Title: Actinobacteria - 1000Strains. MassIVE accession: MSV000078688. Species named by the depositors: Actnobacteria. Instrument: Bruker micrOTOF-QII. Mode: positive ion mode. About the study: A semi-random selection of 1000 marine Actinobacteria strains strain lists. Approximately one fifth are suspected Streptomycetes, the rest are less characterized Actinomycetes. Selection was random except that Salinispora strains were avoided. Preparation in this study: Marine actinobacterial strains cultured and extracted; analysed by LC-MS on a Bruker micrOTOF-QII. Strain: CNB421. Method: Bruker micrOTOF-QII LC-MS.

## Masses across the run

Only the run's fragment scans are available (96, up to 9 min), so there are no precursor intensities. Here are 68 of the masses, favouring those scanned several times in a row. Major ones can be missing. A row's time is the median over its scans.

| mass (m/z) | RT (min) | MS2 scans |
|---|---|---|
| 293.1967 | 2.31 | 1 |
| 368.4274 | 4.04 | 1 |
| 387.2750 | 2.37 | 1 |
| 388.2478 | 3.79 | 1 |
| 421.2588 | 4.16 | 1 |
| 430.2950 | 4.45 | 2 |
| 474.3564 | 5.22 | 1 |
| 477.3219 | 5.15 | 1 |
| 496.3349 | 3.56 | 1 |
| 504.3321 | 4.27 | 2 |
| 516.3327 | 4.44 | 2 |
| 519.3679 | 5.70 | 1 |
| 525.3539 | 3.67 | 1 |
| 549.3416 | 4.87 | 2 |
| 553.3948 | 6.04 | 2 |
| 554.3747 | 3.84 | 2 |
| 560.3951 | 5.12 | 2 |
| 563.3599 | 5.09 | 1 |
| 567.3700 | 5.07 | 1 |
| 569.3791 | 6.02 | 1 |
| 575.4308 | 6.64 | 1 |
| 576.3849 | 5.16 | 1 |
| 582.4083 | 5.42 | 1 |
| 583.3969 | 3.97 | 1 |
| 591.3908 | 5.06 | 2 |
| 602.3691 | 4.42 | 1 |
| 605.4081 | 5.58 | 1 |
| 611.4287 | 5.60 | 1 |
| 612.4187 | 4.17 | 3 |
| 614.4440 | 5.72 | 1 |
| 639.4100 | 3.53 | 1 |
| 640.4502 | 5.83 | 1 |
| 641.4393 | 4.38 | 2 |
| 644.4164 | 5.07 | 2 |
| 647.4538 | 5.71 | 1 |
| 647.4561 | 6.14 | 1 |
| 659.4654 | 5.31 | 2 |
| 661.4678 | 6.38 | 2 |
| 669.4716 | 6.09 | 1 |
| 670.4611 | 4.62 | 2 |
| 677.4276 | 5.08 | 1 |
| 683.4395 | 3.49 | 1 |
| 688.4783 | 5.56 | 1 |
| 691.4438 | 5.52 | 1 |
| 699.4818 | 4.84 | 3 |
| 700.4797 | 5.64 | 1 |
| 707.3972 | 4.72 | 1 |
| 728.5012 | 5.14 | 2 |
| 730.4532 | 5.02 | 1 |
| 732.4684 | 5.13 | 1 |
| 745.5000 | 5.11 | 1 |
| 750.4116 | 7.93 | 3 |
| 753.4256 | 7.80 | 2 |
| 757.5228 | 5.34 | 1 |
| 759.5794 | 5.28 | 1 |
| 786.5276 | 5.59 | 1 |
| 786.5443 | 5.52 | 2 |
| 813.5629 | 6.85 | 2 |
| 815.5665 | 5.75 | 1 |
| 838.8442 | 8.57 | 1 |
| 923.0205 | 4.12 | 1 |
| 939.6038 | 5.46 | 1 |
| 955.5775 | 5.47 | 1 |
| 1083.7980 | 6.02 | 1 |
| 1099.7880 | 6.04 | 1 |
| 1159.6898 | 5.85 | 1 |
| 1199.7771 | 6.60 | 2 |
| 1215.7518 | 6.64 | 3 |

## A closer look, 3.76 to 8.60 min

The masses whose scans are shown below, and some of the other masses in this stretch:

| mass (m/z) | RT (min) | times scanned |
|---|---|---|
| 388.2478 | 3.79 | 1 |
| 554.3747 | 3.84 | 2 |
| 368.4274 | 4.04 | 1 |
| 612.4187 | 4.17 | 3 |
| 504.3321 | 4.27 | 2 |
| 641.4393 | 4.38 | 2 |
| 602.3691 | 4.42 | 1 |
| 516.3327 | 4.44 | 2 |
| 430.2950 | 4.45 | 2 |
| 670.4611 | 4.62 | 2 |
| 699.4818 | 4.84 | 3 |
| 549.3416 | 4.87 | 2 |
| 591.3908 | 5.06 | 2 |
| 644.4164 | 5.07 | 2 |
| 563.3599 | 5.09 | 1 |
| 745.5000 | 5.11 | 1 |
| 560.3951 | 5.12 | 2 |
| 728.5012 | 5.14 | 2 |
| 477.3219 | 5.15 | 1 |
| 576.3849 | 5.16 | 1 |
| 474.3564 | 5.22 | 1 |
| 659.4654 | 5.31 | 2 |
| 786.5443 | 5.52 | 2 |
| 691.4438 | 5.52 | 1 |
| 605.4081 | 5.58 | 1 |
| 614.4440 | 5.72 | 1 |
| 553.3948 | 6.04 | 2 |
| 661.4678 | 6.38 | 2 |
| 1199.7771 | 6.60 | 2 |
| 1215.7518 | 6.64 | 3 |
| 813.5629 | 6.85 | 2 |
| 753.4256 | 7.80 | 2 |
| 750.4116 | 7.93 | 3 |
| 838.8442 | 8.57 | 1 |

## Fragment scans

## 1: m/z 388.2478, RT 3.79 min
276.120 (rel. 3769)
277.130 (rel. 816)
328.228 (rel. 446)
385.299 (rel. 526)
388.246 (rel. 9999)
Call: Tentative composition C21H35NNaO4+. This scan alone may not settle the call. Confidence 0.66.
Peak assignments:
  388.246 C21H35NNaO4+ precursor
  276.120 C13H19NNaO4+

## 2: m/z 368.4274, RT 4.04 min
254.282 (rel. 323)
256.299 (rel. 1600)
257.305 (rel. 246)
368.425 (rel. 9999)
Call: Tentatively methyltrioctylammonium, CCCCCCCC[N+](C)(CCCCCCCC)CCCCCCCC (C25H54N, [M]+). Confidence 0.62. Likely class: Organonitrogen compounds.
Peak assignments:
  368.425 C25H54N+ precursor
  256.299 C17H38N+
  254.282 C17H36N+
Chance of each structure for C25H54N [M]+:
  methyltrioctylammonium, CCCCCCCC[N+](C)(CCCCCCCC)CCCCCCCC, p=62%
  CCCCCCCCCCCCCCC[N+](C)(C)CCCCCCCC (in silico), p=3%
  something else, p=35%

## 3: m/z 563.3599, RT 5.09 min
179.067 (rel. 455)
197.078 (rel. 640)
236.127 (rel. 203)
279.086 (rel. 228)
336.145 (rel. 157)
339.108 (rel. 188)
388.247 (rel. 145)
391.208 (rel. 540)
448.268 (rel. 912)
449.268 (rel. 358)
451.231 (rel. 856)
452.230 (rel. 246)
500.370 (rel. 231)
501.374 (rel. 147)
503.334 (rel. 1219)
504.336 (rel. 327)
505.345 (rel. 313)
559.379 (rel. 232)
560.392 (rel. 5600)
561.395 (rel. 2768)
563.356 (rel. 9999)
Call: Tentative composition C30H52NaO8+.

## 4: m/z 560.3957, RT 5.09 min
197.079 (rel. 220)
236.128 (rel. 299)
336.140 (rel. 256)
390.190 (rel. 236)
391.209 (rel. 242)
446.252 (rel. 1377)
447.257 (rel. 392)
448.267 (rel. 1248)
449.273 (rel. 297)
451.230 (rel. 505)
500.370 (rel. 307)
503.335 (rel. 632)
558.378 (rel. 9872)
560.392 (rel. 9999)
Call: Tentative composition C31H55NNaO6+. This scan alone may not settle the call.

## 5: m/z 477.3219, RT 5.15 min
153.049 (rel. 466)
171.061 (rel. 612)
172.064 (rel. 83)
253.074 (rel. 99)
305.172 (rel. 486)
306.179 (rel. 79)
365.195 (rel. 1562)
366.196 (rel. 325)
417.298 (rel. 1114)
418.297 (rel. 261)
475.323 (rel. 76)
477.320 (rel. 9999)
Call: Tentative composition C26H46NaO6+. Confidence 0.62.
Peak assignments:
  477.320 C26H46NaO6+ precursor
  417.298 C24H42NaO4+
  365.195 C18H30NaO6+
  305.172 C16H26NaO4+
  171.061 C6H12NaO4+

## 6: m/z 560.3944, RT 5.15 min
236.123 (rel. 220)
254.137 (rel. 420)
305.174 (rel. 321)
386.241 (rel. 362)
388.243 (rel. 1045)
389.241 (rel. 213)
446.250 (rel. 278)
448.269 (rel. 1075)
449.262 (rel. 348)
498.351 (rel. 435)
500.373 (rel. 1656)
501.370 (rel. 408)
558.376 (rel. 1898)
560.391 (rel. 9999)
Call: C31H55NNaO6+; most likely C31H55NO6 as [M+Na]+. No structure assigned. This scan alone may not settle the call. Confidence 0.74.
Peak assignments:
  560.391 C31H55NNaO6+ precursor
  498.351 C29H49NNaO4+
  448.269 C23H39NNaO6+
  446.250 C23H37NNaO6+
  388.243 C21H35NNaO4+

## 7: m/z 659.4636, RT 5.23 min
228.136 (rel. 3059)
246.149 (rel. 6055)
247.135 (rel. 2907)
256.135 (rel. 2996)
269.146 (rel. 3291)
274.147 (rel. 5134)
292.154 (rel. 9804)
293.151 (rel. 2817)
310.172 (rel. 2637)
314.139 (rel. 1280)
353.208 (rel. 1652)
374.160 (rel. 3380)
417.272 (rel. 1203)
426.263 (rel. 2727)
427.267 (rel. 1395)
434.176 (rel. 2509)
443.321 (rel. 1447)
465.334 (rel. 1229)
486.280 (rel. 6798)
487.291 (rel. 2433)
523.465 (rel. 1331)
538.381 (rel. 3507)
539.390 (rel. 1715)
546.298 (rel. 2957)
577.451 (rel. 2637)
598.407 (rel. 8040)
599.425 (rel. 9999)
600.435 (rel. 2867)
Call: C36H64N2NaO7+; most likely C36H64N2O7 as [M+Na]+. No structure assigned. This scan alone may not settle the call. Confidence 0.74.
Peak assignments:
  599.425 C35H60NaO6+
  598.407 C34H57NNaO6+
  486.280 C26H41NNaO6+
  426.263 C24H37NNaO4+
  374.160 C18H25NNaO6+
  269.146 C11H22N2NaO4+
  256.135 C16H18NO2+
  246.149 C15H20NO2+

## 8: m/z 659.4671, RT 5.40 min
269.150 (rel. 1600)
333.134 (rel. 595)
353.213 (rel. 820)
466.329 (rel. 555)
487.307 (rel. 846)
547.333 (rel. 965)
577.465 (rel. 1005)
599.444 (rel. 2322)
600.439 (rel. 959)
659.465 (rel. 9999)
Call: C36H64N2NaO7+; most likely C36H64N2O7 as [M+Na]+. No structure assigned. This scan alone may not settle the call. Confidence 0.73.
Peak assignments:
  659.465 C36H64N2NaO7+ precursor
  547.333 C28H48N2NaO7+
  487.307 C27H44NaO6+
  466.329 C28H45NNaO3+
  353.213 C23H29O3+

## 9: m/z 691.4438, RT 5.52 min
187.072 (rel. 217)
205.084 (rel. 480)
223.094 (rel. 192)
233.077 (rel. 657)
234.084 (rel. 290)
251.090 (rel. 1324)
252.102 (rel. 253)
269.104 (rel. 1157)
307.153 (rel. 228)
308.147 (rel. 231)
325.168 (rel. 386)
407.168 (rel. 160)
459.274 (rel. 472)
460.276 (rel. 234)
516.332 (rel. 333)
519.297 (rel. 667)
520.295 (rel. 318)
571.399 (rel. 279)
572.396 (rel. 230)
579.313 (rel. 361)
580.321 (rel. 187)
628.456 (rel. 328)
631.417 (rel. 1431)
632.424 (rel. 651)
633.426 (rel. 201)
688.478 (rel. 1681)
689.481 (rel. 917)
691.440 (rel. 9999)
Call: Tentative composition C37H64NaO10+. Confidence 0.58.
Peak assignments:
  691.440 C37H64NaO10+ precursor
  631.417 C35H60NaO8+
  579.313 C29H48NaO10+
  519.297 C27H44NaO8+
  459.274 C25H40NaO6+
  407.168 C19H28NaO8+
  325.168 C17H25O6+
  269.104 C13H17O6+
  233.077 C11H14NaO4+
  223.094 C10H16NaO4+
  187.072 C10H12NaO2+

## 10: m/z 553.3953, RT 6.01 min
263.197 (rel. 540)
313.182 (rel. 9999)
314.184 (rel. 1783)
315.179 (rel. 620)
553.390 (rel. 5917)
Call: C30H58NaO5S+; most likely C30H58O5S as [M+Na]+. No structure assigned. Confidence 0.71.
Peak assignments:
  553.390 C30H58NaO5S+ precursor
  263.197 C15H28NaO2+
Chance of each structure for C30H58O5S [M+Na]+:
  Didodecyl 3,3'-sulphinylbispropionate, CCCCCCCCCCCCOC(=O)CC[S+]([O-])CCC(=O)OCCCCCCCCCCCC, p=37%
  something else, p=63%

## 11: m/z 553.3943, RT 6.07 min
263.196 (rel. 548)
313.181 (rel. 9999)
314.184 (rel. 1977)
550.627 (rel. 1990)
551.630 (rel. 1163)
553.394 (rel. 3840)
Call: Tentative composition C30H58NaO5S+. This scan alone may not settle the call. Confidence 0.67.
Peak assignments:
  553.394 C30H58NaO5S+ precursor
  263.196 C15H28NaO2+
Chance of each structure for C30H58O5S [M+Na]+:
  Didodecyl 3,3'-sulphinylbispropionate, CCCCCCCCCCCCOC(=O)CC[S+]([O-])CCC(=O)OCCCCCCCCCCCC, p=24%
  something else, p=76%

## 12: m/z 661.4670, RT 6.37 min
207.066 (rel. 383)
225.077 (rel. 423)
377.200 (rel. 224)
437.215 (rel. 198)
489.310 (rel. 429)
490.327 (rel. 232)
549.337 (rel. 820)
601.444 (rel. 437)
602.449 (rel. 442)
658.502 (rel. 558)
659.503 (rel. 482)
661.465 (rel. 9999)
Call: C37H66NaO8+; most likely C37H66O8 as [M+Na]+. No structure assigned. Confidence 0.86.
Peak assignments:
  661.465 C37H66NaO8+ precursor
  601.444 C35H62NaO6+
  549.337 C29H50NaO8+
  437.215 C21H34NaO8+
  225.077 C11H13O5+
  207.066 C11H11O4+

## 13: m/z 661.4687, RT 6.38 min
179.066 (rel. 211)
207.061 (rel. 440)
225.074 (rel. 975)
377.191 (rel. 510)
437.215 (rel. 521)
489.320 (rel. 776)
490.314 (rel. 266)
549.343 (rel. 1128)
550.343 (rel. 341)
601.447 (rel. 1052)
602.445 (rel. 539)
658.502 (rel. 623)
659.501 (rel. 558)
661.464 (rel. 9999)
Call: C37H66NaO8+; most likely C37H66O8 as [M+Na]+. No structure assigned. This scan alone may not settle the call. Confidence 0.81.
Peak assignments:
  661.464 C37H66NaO8+ precursor
  549.343 C29H50NaO8+
  489.320 C27H46NaO6+
  437.215 C21H34NaO8+
  377.191 C19H30NaO6+
  207.061 C9H12NaO4+
  179.066 C8H12NaO3+

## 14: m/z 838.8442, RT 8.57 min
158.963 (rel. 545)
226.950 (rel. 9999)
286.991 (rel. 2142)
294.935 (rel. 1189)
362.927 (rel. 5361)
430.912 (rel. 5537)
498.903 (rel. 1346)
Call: Likely salt cluster ion. Confidence 0.89.

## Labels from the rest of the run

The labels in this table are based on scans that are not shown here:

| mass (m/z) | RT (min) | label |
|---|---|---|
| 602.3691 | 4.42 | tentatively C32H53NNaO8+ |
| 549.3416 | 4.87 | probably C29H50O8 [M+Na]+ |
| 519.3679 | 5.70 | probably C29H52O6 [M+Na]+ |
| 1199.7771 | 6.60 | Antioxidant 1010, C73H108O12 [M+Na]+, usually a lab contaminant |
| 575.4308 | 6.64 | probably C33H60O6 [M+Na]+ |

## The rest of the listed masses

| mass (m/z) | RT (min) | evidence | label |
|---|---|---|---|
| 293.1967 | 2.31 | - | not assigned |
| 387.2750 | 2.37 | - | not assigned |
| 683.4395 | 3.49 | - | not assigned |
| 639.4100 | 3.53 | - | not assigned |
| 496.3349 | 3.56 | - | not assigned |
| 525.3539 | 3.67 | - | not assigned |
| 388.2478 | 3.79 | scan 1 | tentatively C21H35NNaO4+ |
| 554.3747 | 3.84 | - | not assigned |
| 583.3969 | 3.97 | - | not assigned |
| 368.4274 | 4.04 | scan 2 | tentatively methyltrioctylammonium, C25H54N [M]+, usually a lab contaminant |
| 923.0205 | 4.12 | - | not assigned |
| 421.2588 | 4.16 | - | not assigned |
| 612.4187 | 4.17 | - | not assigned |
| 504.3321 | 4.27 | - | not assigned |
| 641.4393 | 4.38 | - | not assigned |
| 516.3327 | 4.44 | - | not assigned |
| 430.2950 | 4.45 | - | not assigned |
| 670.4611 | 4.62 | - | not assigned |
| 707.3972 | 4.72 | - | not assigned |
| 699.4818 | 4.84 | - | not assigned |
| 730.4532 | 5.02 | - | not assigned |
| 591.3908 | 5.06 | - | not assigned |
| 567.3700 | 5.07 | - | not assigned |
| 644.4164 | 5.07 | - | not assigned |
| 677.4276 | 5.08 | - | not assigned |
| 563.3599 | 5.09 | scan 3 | tentatively C30H52NaO8+ |
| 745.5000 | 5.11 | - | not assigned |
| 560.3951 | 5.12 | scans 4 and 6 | probably C31H55NO6 [M+Na]+ |
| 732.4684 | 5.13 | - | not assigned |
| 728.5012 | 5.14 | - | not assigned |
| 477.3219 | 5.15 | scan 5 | tentatively C26H46NaO6+ |
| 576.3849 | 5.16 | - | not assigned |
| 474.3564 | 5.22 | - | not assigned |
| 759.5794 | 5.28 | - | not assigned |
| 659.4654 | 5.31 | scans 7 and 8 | probably C36H64N2O7 [M+Na]+ |
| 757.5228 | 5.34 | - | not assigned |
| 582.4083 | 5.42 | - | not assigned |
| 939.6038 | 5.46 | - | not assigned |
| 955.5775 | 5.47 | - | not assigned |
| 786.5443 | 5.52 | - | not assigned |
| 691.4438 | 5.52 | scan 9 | tentatively C37H64NaO10+ |
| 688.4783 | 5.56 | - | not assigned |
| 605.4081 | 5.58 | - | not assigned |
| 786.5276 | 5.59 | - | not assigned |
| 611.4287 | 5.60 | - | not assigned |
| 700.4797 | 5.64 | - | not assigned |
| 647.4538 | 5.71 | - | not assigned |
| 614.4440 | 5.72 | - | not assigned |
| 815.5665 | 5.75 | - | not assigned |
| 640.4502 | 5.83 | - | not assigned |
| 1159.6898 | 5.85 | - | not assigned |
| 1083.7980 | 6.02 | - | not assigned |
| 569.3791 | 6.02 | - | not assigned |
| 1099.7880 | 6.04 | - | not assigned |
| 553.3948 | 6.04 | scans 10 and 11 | probably C30H58O5S [M+Na]+ |
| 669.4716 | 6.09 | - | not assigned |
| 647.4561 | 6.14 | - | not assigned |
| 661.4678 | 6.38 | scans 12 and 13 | probably C37H66O8 [M+Na]+ |
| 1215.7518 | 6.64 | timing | probably [M+K]+ of the molecule that gives 1199.7771 (Antioxidant 1010), usually a lab contaminant |
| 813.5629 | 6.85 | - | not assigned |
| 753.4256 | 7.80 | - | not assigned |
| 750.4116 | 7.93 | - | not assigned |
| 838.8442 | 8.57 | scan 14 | probably a salt cluster ion |

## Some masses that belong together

- At 6.60 min, 2 masses probably come from one molecule, Antioxidant 1010 (C73H108O12), usually a lab contaminant: 1199.7771 [M+Na]+ and 1215.7518 [M+K]+.